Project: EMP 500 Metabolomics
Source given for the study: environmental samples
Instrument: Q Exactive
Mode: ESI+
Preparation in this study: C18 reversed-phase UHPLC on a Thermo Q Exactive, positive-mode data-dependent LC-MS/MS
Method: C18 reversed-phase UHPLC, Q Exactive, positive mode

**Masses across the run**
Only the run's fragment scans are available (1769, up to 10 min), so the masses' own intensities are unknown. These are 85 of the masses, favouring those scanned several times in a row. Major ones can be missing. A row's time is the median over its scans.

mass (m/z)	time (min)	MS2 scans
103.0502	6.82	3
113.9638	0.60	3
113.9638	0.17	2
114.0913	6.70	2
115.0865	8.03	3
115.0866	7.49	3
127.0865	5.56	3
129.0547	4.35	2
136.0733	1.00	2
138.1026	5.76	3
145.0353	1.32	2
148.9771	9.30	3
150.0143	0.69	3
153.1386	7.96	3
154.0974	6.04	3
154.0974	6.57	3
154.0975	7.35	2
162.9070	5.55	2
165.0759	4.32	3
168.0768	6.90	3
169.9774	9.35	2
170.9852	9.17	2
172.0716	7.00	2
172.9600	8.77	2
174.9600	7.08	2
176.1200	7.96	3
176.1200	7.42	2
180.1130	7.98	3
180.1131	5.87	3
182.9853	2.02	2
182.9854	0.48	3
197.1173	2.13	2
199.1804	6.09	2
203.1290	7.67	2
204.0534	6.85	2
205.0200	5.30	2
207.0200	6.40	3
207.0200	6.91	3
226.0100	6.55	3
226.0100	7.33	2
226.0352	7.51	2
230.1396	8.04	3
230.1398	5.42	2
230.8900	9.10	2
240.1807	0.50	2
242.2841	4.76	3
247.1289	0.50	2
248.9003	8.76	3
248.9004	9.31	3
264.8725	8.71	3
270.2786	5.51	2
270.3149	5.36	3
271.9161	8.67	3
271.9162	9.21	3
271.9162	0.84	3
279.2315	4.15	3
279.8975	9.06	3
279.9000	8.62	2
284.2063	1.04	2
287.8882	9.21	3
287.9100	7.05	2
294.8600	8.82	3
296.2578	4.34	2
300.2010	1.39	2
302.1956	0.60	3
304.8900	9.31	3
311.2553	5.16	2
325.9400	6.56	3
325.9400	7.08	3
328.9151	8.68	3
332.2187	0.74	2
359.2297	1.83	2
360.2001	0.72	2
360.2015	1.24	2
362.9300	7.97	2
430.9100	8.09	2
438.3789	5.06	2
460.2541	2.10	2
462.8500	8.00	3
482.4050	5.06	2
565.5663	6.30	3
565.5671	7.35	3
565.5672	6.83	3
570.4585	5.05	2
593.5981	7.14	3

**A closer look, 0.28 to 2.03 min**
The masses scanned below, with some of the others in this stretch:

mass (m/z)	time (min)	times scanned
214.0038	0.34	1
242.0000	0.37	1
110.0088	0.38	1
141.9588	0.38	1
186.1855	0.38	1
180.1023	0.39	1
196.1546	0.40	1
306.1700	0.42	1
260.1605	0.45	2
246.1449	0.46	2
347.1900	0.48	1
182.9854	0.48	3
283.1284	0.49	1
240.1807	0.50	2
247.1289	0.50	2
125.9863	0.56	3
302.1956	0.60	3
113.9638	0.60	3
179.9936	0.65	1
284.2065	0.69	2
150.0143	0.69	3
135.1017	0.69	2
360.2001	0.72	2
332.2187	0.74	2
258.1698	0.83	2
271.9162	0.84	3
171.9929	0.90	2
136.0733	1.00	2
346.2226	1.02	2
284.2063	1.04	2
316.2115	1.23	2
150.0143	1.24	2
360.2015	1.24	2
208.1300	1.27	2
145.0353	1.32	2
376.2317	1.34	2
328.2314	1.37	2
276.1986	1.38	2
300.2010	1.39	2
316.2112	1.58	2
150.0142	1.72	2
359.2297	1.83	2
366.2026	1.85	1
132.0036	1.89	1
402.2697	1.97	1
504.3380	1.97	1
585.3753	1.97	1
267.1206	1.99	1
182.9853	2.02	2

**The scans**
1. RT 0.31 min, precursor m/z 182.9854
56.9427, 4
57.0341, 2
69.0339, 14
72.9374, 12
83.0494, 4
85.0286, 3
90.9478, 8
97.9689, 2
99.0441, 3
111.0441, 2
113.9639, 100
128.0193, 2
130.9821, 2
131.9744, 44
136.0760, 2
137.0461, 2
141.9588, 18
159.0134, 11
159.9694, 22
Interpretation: Likely inorganic or metal-containing ion. Confidence 0.80.

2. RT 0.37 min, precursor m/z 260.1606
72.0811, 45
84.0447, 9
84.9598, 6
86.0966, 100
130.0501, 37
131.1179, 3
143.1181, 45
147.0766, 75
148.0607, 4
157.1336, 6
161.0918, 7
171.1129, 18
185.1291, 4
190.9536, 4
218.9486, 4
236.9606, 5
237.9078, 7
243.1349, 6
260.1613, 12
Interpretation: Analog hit: Leu-Glu | CC(C)CC(N)C(=O)NC(CCC(=O)O)C(=O)O | [M+H]+ | delta -0.9840 | +HN -O. Formula C11H21N3O4, [M+H]+. The scaffold is a hypothesis.
Peak assignments:
- 260.1613 precursor
- 243.1349 C11H19N2O4+
- 171.1129 C8H15N2O2+
- 161.0918 C6H13N2O3+
- 148.0607 C5H10NO4+
- 147.0766 C5H11N2O3+
- 143.1181 C7H15N2O+
- 130.0501 C5H8NO3+
- 86.0966 C5H12N+
- 84.0447 C4H6NO+
- 72.0811 C4H10N+

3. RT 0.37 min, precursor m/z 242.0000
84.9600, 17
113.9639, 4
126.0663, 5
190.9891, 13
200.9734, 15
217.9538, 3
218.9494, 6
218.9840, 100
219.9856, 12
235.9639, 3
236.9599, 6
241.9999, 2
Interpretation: Likely inorganic or metal-containing ion. Confidence 0.80.

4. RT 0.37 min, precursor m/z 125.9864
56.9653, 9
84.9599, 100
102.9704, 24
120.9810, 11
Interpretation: Reads as calcium adduct ion (CaC3H4NO2+). Confidence 0.65.

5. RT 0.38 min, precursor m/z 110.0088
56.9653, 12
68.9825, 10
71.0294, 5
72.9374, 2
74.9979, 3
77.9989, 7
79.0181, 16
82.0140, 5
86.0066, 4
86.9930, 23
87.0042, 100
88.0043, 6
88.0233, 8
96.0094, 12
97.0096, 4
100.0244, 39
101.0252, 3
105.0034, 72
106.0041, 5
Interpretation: Reads as magnesium adduct ion (MgC3H4NO2+). Confidence 0.94.

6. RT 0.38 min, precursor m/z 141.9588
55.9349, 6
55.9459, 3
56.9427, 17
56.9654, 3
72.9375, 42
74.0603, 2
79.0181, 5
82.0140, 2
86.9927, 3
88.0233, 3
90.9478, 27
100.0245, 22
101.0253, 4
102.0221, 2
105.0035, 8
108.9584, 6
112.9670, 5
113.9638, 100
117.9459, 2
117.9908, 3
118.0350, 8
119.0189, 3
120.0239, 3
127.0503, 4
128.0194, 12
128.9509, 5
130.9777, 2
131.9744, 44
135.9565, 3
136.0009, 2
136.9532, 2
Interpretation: Reads as iron adduct ion (FeC3H4NO2+). Confidence 0.93.

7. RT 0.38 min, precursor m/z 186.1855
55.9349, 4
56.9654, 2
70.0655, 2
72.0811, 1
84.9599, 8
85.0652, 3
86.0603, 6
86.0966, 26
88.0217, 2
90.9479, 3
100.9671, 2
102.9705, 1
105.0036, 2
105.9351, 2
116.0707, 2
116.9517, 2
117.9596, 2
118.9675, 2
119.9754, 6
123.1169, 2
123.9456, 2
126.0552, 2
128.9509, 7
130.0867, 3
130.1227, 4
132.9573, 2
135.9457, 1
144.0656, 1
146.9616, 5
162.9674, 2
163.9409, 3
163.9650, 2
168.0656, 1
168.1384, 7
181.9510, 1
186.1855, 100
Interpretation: C11H24NO+; most likely C11H23NO as [M+H]+. No structure assigned.

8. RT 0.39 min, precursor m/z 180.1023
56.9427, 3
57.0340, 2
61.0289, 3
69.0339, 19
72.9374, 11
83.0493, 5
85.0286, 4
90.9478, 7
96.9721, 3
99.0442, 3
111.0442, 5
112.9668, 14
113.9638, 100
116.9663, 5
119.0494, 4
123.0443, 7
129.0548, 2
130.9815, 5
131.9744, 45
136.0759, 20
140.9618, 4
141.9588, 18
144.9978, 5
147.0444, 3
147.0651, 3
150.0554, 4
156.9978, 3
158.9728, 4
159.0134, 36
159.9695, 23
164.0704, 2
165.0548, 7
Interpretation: Best ion formula, uncertain: C10H14NO2+. Some main peaks are unassigned, so the spectrum may be mixed.

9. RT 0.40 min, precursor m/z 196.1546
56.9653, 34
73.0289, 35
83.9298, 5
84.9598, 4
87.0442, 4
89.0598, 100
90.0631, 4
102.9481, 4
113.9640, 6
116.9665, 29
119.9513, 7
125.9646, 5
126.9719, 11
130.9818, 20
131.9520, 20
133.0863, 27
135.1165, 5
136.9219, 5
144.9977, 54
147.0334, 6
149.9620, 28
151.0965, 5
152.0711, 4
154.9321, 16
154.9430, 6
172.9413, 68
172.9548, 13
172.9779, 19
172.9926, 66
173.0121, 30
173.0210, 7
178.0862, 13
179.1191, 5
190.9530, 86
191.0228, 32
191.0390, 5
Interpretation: Tentatively 2-[2-(2-Ethoxyethoxy)ethoxy]ethanol, CCOCCOCCOCCO (C8H18O4, [M+NH4]+). Some main peaks are unassigned, so the spectrum may be mixed.

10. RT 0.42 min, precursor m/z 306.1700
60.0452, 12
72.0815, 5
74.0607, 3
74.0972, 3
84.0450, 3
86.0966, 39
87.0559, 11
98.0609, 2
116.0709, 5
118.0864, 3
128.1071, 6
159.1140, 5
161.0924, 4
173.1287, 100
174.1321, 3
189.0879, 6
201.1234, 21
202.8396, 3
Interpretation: Fragments with one fitting formula: 173.1287 C8H17N2O2+, 128.1071 C7H14NO+, 116.0709 C5H10NO2+, 87.0559 C3H7N2O+, 86.0966 C5H12N+, 72.0815 C4H10N+, 60.0452 C2H6NO+. Commonly read as 86.0966 (leucine or isoleucine immonium), though other structures fit.

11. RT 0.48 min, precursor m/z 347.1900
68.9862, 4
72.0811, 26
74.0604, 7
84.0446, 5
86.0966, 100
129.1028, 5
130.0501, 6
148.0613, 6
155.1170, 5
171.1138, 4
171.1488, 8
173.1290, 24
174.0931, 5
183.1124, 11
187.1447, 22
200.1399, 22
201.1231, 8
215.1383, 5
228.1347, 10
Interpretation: C14H27N4O6+; most likely C14H26N4O6 as [M+H]+. No structure assigned. Confidence 0.96.
Peak assignments:
- 228.1347 C10H18N3O3+
- 215.1383 C10H19N2O3+
- 201.1231 C9H17N2O3+
- 200.1399 C9H18N3O2+
- 187.1447 C9H19N2O2+
- 183.1124 C9H15N2O2+
- 173.1290 C8H17N2O2+
- 171.1488 C9H19N2O+
- 171.1138 C8H15N2O2+
- 148.0613 C5H10NO4+
- 130.0501 C5H8NO3+
- 129.1028 C6H13N2O+
- 86.0966 C5H12N+
- 84.0446 C4H6NO+
- 74.0604 C3H8NO+
- 72.0811 C4H10N+

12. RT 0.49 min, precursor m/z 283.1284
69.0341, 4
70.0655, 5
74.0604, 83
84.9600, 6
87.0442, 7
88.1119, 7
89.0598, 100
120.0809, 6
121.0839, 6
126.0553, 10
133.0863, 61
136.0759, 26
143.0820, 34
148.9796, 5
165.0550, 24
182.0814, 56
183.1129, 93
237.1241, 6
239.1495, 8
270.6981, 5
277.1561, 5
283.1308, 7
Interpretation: C13H19N2O5+; most likely C13H18N2O5 as [M+H]+. No structure assigned. Confidence 0.98.
Peak assignments:
- 283.1308 precursor
- 237.1241 C12H17N2O3+
- 183.1129 C9H15N2O2+
- 182.0814 C9H12NO3+
- 165.0550 C9H9O3+
- 143.0820 C6H11N2O2+
- 136.0759 C8H10NO+
- 133.0863 C6H13O3+
- 126.0553 C6H8NO2+
- 120.0809 C8H10N+
- 89.0598 C4H9O2+
- 88.1119 C5H14N+
- 87.0442 C4H7O2+
- 74.0604 C3H8NO+
- 70.0655 C4H8N+
- 69.0341 C4H5O+
Ranked candidates for C13H18N2O5 [M+H]+:
- Thr-Tyr, CC(O)C(N)C(=O)NC(Cc1ccc(O)cc1)C(=O)O 45%
- other 55%

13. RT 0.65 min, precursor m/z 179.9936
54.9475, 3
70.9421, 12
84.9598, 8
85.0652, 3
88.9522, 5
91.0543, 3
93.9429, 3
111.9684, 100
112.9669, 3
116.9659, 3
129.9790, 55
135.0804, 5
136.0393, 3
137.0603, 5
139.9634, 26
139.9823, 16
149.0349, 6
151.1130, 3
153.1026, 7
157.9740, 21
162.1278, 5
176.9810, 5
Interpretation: Likely inorganic or metal-containing ion. Confidence 0.80.

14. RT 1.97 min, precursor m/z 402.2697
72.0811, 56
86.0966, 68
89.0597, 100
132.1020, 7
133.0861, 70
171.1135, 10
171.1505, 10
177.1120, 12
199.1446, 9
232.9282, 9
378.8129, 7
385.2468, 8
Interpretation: The ion is C17H40NO9+. This scan alone may not settle the call. Confidence 0.95.
Peak assignments:
- 177.1120 C8H17O4+
- 133.0861 C6H13O3+
- 89.0597 C4H9O2+

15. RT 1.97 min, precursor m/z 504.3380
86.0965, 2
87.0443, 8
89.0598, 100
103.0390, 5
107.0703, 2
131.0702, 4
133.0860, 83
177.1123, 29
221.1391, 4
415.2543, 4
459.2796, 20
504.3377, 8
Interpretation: Tentatively CCOCCOCCOCCOCCOCCOCCOCCOCCOCCOCCO (C22H46O11, [M+NH4]+). Confidence 0.64.
Peak assignments:
- 504.3377 precursor
- 459.2796 C20H43O11+
- 415.2543 C18H39O10+
- 177.1123 C8H17O4+
- 133.0860 C6H13O3+
- 131.0702 C6H11O3+
- 103.0390 C4H7O3+
- 89.0598 C4H9O2+
- 87.0443 C4H7O2+
Ranked candidates for C22H46O11 [M+NH4]+:
- CCOCCOCCOCCOCCOCCOCCOCCOCCOCCOCCO 64%
- OCCOCCOCCOCCOCCCCOCCOCCOCCOCCOCCO 3%
- other 33%

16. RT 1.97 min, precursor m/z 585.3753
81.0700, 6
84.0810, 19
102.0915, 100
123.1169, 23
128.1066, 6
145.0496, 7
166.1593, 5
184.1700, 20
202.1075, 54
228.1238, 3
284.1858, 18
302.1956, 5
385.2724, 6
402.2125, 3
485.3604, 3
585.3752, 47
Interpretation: Best ion formula, uncertain: C30H53N2O9+. Confidence 0.69.
Peak assignments:
- 585.3752 precursor
- 302.1956 C15H28NO5+
- 284.1858 C15H26NO4+
- 202.1075 C9H16NO4+
- 184.1700 C11H22NO+
- 166.1593 C11H20N+
- 145.0496 C6H9O4+
- 128.1066 C7H14NO+
- 123.1169 C9H15+
- 102.0915 C5H12NO+
- 84.0810 C5H10N+
- 81.0700 C6H9+
Ranked candidates for C30H52N2O9 [M+H]+:
- CC1(C)CC(OC(=O)CCC(=O)OC2CC(C)(C)N(CCOC(=O)CCC(=O)O)C(C)(C)C2)CC(C)(C)N1CCO (in silico) 10%
- other 90%

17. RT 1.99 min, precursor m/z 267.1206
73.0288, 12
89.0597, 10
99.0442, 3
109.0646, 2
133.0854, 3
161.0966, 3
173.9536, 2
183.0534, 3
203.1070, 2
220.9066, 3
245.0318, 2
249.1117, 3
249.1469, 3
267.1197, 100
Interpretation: C12H20NaO5+; most likely C12H20O5 as [M+Na]+. No structure assigned. This scan alone may not settle the call. Confidence 0.81.
Peak assignments:
- 267.1197 precursor
- 161.0966 C11H13O+
- 133.0854 C6H13O3+
- 109.0646 C7H9O+
- 99.0442 C5H7O2+
- 89.0597 C4H9O2+
- 73.0288 C3H5O2+

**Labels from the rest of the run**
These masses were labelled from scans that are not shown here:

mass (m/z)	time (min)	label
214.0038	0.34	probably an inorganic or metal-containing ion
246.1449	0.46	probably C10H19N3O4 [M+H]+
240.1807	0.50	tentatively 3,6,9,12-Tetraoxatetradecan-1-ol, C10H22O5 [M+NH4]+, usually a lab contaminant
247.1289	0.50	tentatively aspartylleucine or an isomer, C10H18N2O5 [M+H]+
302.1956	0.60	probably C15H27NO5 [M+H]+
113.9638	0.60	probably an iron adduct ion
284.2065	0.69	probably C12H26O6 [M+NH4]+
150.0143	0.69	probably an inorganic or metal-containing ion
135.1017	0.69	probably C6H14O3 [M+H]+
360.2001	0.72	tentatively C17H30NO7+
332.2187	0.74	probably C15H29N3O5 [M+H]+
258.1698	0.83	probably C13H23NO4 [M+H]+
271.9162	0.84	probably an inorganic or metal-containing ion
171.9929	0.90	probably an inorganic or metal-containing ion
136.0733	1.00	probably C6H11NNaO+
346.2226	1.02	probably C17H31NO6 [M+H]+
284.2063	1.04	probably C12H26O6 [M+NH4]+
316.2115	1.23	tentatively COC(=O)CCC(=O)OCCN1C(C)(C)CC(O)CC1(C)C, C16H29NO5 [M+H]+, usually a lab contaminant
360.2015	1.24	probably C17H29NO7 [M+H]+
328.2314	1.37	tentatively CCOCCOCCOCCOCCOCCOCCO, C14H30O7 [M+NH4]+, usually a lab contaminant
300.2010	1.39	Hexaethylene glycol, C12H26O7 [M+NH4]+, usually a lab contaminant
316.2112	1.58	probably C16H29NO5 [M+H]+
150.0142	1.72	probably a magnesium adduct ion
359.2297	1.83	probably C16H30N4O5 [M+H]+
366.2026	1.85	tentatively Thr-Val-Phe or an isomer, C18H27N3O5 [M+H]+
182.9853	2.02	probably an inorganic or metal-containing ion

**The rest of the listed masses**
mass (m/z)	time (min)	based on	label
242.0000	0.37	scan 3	probably an inorganic or metal-containing ion
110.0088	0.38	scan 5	probably a magnesium adduct ion
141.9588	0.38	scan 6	probably an iron adduct ion
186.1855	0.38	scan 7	probably C11H23NO [M+H]+
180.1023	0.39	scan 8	tentatively C10H14NO2+ (the spectrum may be mixed)
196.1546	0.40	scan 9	tentatively 2-[2-(2-Ethoxyethoxy)ethoxy]ethanol, C8H18O4 [M+NH4]+ (the spectrum may be mixed), usually a lab contaminant
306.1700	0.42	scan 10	unlabelled
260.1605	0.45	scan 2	probably C11H21N3O4 [M+H]+
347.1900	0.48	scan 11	probably C14H26N4O6 [M+H]+
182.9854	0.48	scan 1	probably an inorganic or metal-containing ion
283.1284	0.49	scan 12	probably C13H18N2O5 [M+H]+
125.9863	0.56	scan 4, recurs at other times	probably a calcium adduct ion (perhaps background, or a peak's tail)
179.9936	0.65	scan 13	probably an inorganic or metal-containing ion
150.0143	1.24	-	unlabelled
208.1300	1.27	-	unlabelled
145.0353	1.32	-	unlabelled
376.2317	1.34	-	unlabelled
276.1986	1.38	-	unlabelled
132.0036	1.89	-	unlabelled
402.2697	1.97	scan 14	probably C17H40NO9+
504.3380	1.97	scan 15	tentatively CCOCCOCCOCCOCCOCCOCCOCCOCCOCCOCCO, C22H46O11 [M+NH4]+, usually a lab contaminant
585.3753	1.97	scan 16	tentatively C30H53N2O9+
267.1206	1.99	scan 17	probably C12H20O5 [M+Na]+